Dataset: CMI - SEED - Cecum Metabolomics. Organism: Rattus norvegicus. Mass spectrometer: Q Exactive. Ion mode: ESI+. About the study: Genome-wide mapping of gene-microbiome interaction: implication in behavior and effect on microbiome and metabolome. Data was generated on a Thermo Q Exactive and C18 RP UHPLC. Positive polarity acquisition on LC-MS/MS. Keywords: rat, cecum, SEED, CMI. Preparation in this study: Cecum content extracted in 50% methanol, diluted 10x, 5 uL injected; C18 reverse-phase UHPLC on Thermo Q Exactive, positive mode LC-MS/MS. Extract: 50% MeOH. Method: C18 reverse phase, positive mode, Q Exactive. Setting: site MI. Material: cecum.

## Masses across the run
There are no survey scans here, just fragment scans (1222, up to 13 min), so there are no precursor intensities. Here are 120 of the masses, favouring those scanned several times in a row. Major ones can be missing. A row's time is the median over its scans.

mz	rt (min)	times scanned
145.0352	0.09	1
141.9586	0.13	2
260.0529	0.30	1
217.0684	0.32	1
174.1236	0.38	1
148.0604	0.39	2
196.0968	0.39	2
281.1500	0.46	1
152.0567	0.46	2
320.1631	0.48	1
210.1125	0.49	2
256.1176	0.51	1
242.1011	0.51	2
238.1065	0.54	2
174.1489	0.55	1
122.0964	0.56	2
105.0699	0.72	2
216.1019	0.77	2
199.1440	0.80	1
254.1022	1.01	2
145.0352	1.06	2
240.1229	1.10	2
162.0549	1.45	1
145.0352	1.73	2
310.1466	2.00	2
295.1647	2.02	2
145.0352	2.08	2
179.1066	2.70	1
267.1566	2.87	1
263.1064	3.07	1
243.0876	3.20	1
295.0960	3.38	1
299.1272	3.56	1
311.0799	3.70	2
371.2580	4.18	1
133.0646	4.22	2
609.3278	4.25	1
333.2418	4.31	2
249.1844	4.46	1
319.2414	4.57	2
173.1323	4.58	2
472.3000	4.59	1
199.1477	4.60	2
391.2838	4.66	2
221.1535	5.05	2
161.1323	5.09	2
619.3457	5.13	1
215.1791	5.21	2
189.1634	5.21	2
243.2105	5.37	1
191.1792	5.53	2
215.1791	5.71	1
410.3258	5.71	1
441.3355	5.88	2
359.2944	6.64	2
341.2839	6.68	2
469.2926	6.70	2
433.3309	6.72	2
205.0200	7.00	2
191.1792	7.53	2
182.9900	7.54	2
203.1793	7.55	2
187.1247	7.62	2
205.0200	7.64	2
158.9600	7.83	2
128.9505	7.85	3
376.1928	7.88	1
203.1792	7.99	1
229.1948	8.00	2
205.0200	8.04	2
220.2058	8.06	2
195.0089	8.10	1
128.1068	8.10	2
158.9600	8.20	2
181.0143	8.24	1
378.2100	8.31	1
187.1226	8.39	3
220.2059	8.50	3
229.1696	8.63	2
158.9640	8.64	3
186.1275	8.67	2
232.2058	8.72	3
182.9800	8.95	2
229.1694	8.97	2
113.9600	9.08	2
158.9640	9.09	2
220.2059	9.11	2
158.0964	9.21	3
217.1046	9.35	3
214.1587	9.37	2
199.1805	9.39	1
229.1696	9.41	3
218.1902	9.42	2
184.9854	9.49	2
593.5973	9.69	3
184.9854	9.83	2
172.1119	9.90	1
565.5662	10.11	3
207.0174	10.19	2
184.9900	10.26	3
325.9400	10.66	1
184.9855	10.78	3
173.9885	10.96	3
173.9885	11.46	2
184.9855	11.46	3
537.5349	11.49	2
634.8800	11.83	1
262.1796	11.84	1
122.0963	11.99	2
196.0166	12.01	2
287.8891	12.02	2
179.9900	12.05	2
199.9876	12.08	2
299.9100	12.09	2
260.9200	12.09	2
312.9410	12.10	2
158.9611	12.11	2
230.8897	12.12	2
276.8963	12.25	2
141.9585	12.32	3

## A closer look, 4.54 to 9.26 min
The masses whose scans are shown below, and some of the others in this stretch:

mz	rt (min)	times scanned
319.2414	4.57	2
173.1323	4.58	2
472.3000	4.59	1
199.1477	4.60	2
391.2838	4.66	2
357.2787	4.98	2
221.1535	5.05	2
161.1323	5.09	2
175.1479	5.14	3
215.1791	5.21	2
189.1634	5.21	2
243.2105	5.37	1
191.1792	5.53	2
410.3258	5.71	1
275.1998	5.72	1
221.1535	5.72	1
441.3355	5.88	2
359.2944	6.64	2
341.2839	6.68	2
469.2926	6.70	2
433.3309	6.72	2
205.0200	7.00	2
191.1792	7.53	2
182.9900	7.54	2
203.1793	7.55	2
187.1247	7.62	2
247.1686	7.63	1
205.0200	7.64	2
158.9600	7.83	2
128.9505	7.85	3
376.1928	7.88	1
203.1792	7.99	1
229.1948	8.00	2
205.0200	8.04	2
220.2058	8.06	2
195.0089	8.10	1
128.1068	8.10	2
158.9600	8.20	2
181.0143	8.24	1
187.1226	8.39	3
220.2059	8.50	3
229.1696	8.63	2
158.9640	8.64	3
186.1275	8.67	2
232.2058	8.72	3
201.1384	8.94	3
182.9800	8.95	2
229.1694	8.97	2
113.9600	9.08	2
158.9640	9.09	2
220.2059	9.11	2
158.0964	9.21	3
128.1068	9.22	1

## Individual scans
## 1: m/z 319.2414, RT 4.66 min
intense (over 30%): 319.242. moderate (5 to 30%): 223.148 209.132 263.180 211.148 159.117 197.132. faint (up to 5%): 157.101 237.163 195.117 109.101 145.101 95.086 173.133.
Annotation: Composition C24H31+; not identified further. This ion alone may not settle the call.
Peak formulas, by exact mass:
  95.086 = C7H11+
  109.101 = C8H13+
  145.101 = C11H13+
  157.101 = C12H13+
  159.117 = C12H15+
  173.133 = C13H17+
  195.117 = C15H15+
  197.132 = C15H17+
  209.132 = C16H17+
  211.148 = C16H19+
  223.148 = C17H19+ loss of C7H12
  237.163 = C18H21+ loss of C6H10
  263.180 = C20H23+ loss of C4H8
  319.242 = C24H31+ precursor

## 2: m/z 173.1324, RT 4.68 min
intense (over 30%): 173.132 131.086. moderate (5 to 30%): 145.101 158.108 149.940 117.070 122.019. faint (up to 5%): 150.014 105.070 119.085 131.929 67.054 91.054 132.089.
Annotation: Composition C13H17+; not identified further.
Peak formulas, by exact mass:
  67.054 = C5H7+
  91.054 = C7H7+ loss of C6H10
  105.070 = C8H9+ loss of C5H8
  117.070 = C9H9+ loss of C4H8
  119.085 = C9H11+ loss of C4H6
  131.086 = C10H11+ loss of C3H6
  145.101 = C11H13+ loss of C2H4
  158.108 = C12H14+•
  173.132 = C13H17+ precursor
Candidates for C13H18O [M+H-H2O]+, with the chance of each:
  4,6,7-trimethyl-1,2,3,4-tetrahydronaphthalen-1-ol, Cc1cc2c(cc1C)C(O)CCC2C 10%
  2,2,4,7-tetramethyl-1,3-dihydroinden-1-ol, Cc1ccc(C)c2c1CC(C)(C)C2O 4%
  not listed 86%

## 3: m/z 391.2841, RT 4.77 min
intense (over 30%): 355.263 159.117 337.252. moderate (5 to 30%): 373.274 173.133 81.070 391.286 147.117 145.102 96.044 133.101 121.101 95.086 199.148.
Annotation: Composition C24H39O4+; not identified further.
Peak formulas, by exact mass:
  81.070 = C6H9+
  95.086 = C7H11+
  121.101 = C9H13+
  133.101 = C10H13+
  145.102 = C11H13+
  147.117 = C11H15+
  159.117 = C12H15+
  173.133 = C13H17+
  199.148 = C15H19+
  337.252 = C24H33O+ loss of 3 H2O
  355.263 = C24H35O2+ loss of 2 H2O
  373.274 = C24H37O3+ loss of H2O
  391.286 = C24H39O4+ precursor

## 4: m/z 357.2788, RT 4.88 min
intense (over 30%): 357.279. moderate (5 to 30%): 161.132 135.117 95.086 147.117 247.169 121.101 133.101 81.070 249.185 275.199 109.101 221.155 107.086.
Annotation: Composition C24H37O2+; not identified further. Class: Steroids and steroid derivatives.
Peak formulas, by exact mass:
  81.070 = C6H9+
  95.086 = C7H11+
  107.086 = C8H11+
  109.101 = C8H13+
  121.101 = C9H13+
  133.101 = C10H13+
  135.117 = C10H15+
  147.117 = C11H15+
  161.132 = C12H17+
  221.155 = C14H21O2+
  247.169 = C16H23O2+
  249.185 = C16H25O2+
  275.199 = C18H27O2+ loss of C6H10
  357.279 = C24H37O2+ precursor

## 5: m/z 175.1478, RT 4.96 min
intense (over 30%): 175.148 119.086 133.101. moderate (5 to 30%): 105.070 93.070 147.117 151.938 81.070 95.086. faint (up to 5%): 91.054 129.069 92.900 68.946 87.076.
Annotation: Composition C13H19+; not identified further.
Peak formulas, by exact mass:
  81.070 = C6H9+ loss of C7H10
  91.054 = C7H7+ loss of C6H12
  93.070 = C7H9+ loss of C6H10
  95.086 = C7H11+ loss of C6H8
  105.070 = C8H9+ loss of C5H10
  119.086 = C9H11+ loss of C4H8
  133.101 = C10H13+ loss of C3H6
  147.117 = C11H15+ loss of C2H4
  175.148 = C13H19+ precursor

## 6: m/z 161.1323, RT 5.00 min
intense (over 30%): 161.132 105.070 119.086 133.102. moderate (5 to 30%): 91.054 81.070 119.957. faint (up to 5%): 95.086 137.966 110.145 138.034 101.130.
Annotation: Composition C12H17+; not identified further.
Peak formulas, by exact mass:
  81.070 = C6H9+ loss of C6H8
  91.054 = C7H7+ loss of C5H10
  95.086 = C7H11+ loss of C5H6
  105.070 = C8H9+ loss of C4H8
  119.086 = C9H11+ loss of C3H6
  133.102 = C10H13+ loss of C2H4
  161.132 = C12H17+ precursor

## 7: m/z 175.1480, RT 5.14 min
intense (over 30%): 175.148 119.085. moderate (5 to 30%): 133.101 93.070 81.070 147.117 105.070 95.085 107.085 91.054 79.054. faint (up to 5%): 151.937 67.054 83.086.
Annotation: Composition C13H19+; not identified further.
Peak formulas, by exact mass:
  67.054 = C5H7+
  79.054 = C6H7+ loss of C7H12
  81.070 = C6H9+ loss of C7H10
  83.086 = C6H11+ loss of C7H8
  91.054 = C7H7+ loss of C6H12
  93.070 = C7H9+ loss of C6H10
  95.085 = C7H11+ loss of C6H8
  105.070 = C8H9+ loss of C5H10
  107.085 = C8H11+ loss of C5H8
  119.085 = C9H11+ loss of C4H8
  133.101 = C10H13+ loss of C3H6
  147.117 = C11H15+ loss of C2H4
  175.148 = C13H19+ precursor

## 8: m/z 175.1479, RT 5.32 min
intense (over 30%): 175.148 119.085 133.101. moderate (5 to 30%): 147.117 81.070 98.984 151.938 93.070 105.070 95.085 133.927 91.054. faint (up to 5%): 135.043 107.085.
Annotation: Composition C13H19+; not identified further.
Peak formulas, by exact mass:
  81.070 = C6H9+ loss of C7H10
  91.054 = C7H7+ loss of C6H12
  93.070 = C7H9+ loss of C6H10
  95.085 = C7H11+ loss of C6H8
  105.070 = C8H9+ loss of C5H10
  107.085 = C8H11+ loss of C5H8
  119.085 = C9H11+ loss of C4H8
  133.101 = C10H13+ loss of C3H6
  147.117 = C11H15+ loss of C2H4
  175.148 = C13H19+ precursor
Candidates for C13H20O [M+H-H2O]+, with the chance of each:
  2,5,5-trimethyl-1,3,6,7-tetrahydronaphthalen-2-ol, CC1(O)CC=C2C(=CCCC2(C)C)C1 12%
  CC1=CC2=CC(O)CC(C)(C)C2CC1 (in silico) 3%
  not listed 85%

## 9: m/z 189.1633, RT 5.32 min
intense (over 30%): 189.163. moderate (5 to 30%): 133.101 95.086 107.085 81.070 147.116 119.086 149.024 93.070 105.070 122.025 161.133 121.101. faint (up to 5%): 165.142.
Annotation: Composition C14H21+; not identified further.
Peak formulas, by exact mass:
  81.070 = C6H9+
  93.070 = C7H9+ loss of C7H12
  95.086 = C7H11+ loss of C7H10
  105.070 = C8H9+ loss of C6H12
  107.085 = C8H11+ loss of C6H10
  119.086 = C9H11+ loss of C5H10
  121.101 = C9H13+ loss of C5H8
  133.101 = C10H13+ loss of C4H8
  147.116 = C11H15+ loss of C3H6
  161.133 = C12H17+ loss of C2H4
  189.163 = C14H21+ precursor

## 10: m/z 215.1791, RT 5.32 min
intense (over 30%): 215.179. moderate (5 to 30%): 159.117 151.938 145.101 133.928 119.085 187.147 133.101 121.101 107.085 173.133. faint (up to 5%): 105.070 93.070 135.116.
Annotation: Composition C16H23+; not identified further.
Peak formulas, by exact mass:
  93.070 = C7H9+
  105.070 = C8H9+
  107.085 = C8H11+
  119.085 = C9H11+ loss of C7H12
  121.101 = C9H13+ loss of C7H10
  133.101 = C10H13+ loss of C6H10
  135.116 = C10H15+ loss of C6H8
  145.101 = C11H13+ loss of C5H10
  159.117 = C12H15+ loss of C4H8
  173.133 = C13H17+ loss of C3H6
  187.147 = C14H19+ loss of C2H4
  215.179 = C16H23+ precursor

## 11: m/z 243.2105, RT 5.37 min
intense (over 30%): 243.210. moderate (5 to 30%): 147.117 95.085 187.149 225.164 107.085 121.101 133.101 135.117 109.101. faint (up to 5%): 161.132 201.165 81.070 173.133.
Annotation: Composition C18H27+; not identified further.
Peak formulas, by exact mass:
  81.070 = C6H9+
  95.085 = C7H11+
  107.085 = C8H11+
  109.101 = C8H13+
  121.101 = C9H13+
  133.101 = C10H13+
  135.117 = C10H15+
  147.117 = C11H15+ loss of C7H12
  161.132 = C12H17+ loss of C6H10
  173.133 = C13H17+ loss of C5H10
  187.149 = C14H19+ loss of C4H8
  243.210 = C18H27+ precursor

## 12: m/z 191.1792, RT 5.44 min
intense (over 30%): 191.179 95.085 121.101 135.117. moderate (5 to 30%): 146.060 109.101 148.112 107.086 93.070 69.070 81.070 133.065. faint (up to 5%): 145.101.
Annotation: Composition C14H23+; not identified further.
Peak formulas, by exact mass:
  69.070 = C5H9+
  81.070 = C6H9+
  93.070 = C7H9+ loss of C7H14
  95.085 = C7H11+ loss of C7H12
  107.086 = C8H11+ loss of C6H12
  109.101 = C8H13+ loss of C6H10
  121.101 = C9H13+ loss of C5H10
  135.117 = C10H15+ loss of C4H8
  191.179 = C14H23+ precursor

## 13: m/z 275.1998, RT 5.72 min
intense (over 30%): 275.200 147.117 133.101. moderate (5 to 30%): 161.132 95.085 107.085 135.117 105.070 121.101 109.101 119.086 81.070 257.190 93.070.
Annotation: Composition C18H27O2+; not identified further. Class: Fatty Acyls.
Peak formulas, by exact mass:
  81.070 = C6H9+
  93.070 = C7H9+
  95.085 = C7H11+
  105.070 = C8H9+
  107.085 = C8H11+
  109.101 = C8H13+
  119.086 = C9H11+
  121.101 = C9H13+
  133.101 = C10H13+
  135.117 = C10H15+
  147.117 = C11H15+
  161.132 = C12H17+
  257.190 = C18H25O+ loss of H2O
  275.200 = C18H27O2+ precursor

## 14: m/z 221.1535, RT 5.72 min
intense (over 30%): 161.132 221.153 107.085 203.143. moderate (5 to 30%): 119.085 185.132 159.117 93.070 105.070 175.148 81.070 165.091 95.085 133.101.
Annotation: Composition C14H21O2+; not identified further.
Peak formulas, by exact mass:
  81.070 = C6H9+
  93.070 = C7H9+
  95.085 = C7H11+
  105.070 = C8H9+
  107.085 = C8H11+
  119.085 = C9H11+
  133.101 = C10H13+ loss of C4H8O2
  159.117 = C12H15+ loss of C2H6O2
  161.132 = C12H17+ loss of C2H4O2
  165.091 = C10H13O2+ loss of C4H8
  175.148 = C13H19+ loss of CH2O2
  185.132 = C14H17+ loss of 2 H2O
  203.143 = C14H19O+ loss of H2O
  221.153 = C14H21O2+ precursor

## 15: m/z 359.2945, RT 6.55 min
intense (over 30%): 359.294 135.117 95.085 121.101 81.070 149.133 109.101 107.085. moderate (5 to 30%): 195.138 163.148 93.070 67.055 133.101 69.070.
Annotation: C24H40O3, seen as [M+H-H2O]+. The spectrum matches Lithocholic acid, CC(CCC(=O)O)C1CCC2C3CCC4CC(O)CCC4(C)C3CCC12C (MSI level 2). A positional isomer or stereoisomer could give the same spectrum.
Peak formulas, by exact mass:
  67.055 = C5H7+
  69.070 = C5H9+
  81.070 = C6H9+
  93.070 = C7H9+
  95.085 = C7H11+
  107.085 = C8H11+
  109.101 = C8H13+
  121.101 = C9H13+
  133.101 = C10H13+
  135.117 = C10H15+
  149.133 = C11H17+
  163.148 = C12H19+
  195.138 = C12H19O2+
  359.294 = C24H39O2+ precursor

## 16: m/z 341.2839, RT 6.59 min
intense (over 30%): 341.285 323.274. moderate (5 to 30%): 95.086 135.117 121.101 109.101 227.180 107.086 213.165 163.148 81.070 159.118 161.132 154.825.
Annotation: Appears at about the same time as scan 15, and together they fit one molecule, C24H40O3, as [M+H-H2O]+ there and [M+H-2H2O]+ here. So this ion is probably C24H37O+.
Peak formulas, by exact mass:
  81.070 = C6H9+
  95.086 = C7H11+
  107.086 = C8H11+
  109.101 = C8H13+
  121.101 = C9H13+
  135.117 = C10H15+
  159.118 = C12H15+
  161.132 = C12H17+
  163.148 = C12H19+
  227.180 = C17H23+
  323.274 = C24H35+ loss of H2O
  341.285 = C24H37O+ precursor

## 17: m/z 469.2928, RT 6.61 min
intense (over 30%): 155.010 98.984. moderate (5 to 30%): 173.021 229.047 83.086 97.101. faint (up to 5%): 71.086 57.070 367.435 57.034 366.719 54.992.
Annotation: [M+H]+ of LPG O-16:1, C22H45O8P.
Peak formulas, by exact mass:
  57.070 = C4H9+
  71.086 = C5H11+
  83.086 = C6H11+
  97.101 = C7H13+
  98.984 = H4O4P+
  155.010 = C3H8O5P+
  173.021 = C3H10O6P+
  229.047 = C6H14O7P+

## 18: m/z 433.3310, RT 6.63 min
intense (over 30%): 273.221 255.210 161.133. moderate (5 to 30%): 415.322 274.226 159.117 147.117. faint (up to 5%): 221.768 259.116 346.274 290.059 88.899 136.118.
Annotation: Composition C27H45O4+; not identified further.
Peak formulas, by exact mass:
  147.117 = C11H15+
  159.117 = C12H15+
  161.133 = C12H17+
  255.210 = C19H27+
  273.221 = C19H29O+
  415.322 = C27H43O3+ loss of H2O

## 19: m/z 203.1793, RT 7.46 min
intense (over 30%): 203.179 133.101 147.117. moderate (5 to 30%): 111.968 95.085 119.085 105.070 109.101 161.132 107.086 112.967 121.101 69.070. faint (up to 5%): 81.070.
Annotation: Composition C15H23+; not identified further.
Peak formulas, by exact mass:
  69.070 = C5H9+
  81.070 = C6H9+
  95.085 = C7H11+
  105.070 = C8H9+ loss of C7H14
  107.086 = C8H11+ loss of C7H12
  109.101 = C8H13+ loss of C7H10
  119.085 = C9H11+ loss of C6H12
  121.101 = C9H13+ loss of C6H10
  133.101 = C10H13+ loss of C5H10
  147.117 = C11H15+ loss of C4H8
  161.132 = C12H17+ loss of C3H6
  203.179 = C15H23+ precursor

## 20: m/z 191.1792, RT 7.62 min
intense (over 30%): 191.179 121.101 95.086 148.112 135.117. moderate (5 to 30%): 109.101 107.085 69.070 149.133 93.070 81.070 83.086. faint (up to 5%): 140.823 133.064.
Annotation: Composition C14H23+; not identified further.
Peak formulas, by exact mass:
  69.070 = C5H9+
  81.070 = C6H9+
  83.086 = C6H11+
  93.070 = C7H9+ loss of C7H14
  95.086 = C7H11+ loss of C7H12
  107.085 = C8H11+ loss of C6H12
  109.101 = C8H13+ loss of C6H10
  121.101 = C9H13+ loss of C5H10
  135.117 = C10H15+ loss of C4H8
  149.133 = C11H17+ loss of C3H6
  191.179 = C14H23+ precursor

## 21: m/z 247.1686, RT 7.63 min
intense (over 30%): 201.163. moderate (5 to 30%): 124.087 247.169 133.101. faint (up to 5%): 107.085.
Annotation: Ion C16H23O2+, likely [M+H]+ of C16H22O2; structure open.
Peak formulas, by exact mass:
  107.085 = C8H11+
  133.101 = C10H13+
  201.163 = C15H21+ loss of CH2O2
  247.169 = C16H23O2+ precursor
Candidates for C16H22O2 [M+H]+, with the chance of each:
  2-[4-[(1R,2R)-2-methylcyclohexyl]phenyl]propanoic acid, CC(C(=O)O)c1ccc(C2CCCCC2C)cc1 12%
  not listed 88%

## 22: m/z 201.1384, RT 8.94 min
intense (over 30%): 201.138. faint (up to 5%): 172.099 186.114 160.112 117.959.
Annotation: Composition C13H17N2+; not identified further.
Peak formulas, by exact mass:
  160.112 = C11H14N+ loss of C2H3N
  172.099 = C11H12N2+•
  201.138 = C13H17N2+ precursor

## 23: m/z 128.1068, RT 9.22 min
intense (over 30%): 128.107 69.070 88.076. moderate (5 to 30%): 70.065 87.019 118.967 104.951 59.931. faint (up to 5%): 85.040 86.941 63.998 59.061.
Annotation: Composition C7H14NO+; not identified further.
Peak formulas, by exact mass:
  69.070 = C5H9+ loss of C2H5NO
  70.065 = C4H8N+ loss of C3H6O
  88.076 = C4H10NO+ loss of C3H4
  128.107 = C7H14NO+ precursor
Candidates for C7H13NO [M+H]+, with the chance of each:
  1-acetylpiperidine, CC(=O)N1CCCCC1 13%
  not listed 87%

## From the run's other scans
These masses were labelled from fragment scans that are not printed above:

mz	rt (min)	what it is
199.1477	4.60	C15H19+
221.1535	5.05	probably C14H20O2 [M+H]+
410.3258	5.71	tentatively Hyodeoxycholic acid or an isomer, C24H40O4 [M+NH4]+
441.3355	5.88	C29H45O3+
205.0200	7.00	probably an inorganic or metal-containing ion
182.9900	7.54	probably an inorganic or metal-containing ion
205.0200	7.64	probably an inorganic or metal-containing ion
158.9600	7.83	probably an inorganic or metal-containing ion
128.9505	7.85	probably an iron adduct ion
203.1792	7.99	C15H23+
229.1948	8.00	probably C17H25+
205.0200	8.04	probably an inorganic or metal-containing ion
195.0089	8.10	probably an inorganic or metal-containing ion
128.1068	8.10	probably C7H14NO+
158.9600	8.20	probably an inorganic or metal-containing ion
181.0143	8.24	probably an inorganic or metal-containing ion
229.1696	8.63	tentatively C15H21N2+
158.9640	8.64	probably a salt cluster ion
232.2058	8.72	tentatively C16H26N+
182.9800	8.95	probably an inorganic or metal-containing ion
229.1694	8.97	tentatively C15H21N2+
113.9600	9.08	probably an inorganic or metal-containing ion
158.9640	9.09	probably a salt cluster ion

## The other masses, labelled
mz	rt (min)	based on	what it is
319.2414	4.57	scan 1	probably C24H31+
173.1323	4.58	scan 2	C13H17+
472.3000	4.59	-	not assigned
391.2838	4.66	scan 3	C24H39O4+
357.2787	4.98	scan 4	C24H37O2+
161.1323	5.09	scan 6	C12H17+
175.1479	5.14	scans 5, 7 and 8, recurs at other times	C13H19+ (perhaps background, or a peak's tail)
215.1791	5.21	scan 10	C16H23+
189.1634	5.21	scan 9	C14H21+
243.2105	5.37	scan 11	C18H27+
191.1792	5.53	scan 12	C14H23+
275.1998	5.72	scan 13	C18H27O2+
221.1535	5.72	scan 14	C14H21O2+
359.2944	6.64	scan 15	putatively Lithocholic acid, C24H40O3 [M+H-H2O]+
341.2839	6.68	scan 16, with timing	probably [M+H-2H2O]+ of the molecule that gives 359.2944 (putatively Lithocholic acid)
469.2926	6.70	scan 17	LPG O-16:1, C22H45O8P [M+H]+
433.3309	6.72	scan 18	C27H45O4+
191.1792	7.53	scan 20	C14H23+
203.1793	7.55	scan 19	C15H23+
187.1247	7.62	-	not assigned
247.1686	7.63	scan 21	probably C16H22O2 [M+H]+
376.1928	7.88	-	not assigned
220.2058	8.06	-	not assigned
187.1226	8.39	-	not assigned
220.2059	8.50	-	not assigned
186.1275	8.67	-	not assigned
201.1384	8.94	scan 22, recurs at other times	C13H17N2+ (perhaps background, or a peak's tail)
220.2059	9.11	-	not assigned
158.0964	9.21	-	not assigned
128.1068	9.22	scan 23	C7H14NO+

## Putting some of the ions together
- At 6.64 min, 2 masses probably come from one molecule, putatively Lithocholic acid (C24H40O3): 359.2944 [M+H-H2O]+ and 341.2839 [M+H-2H2O]+.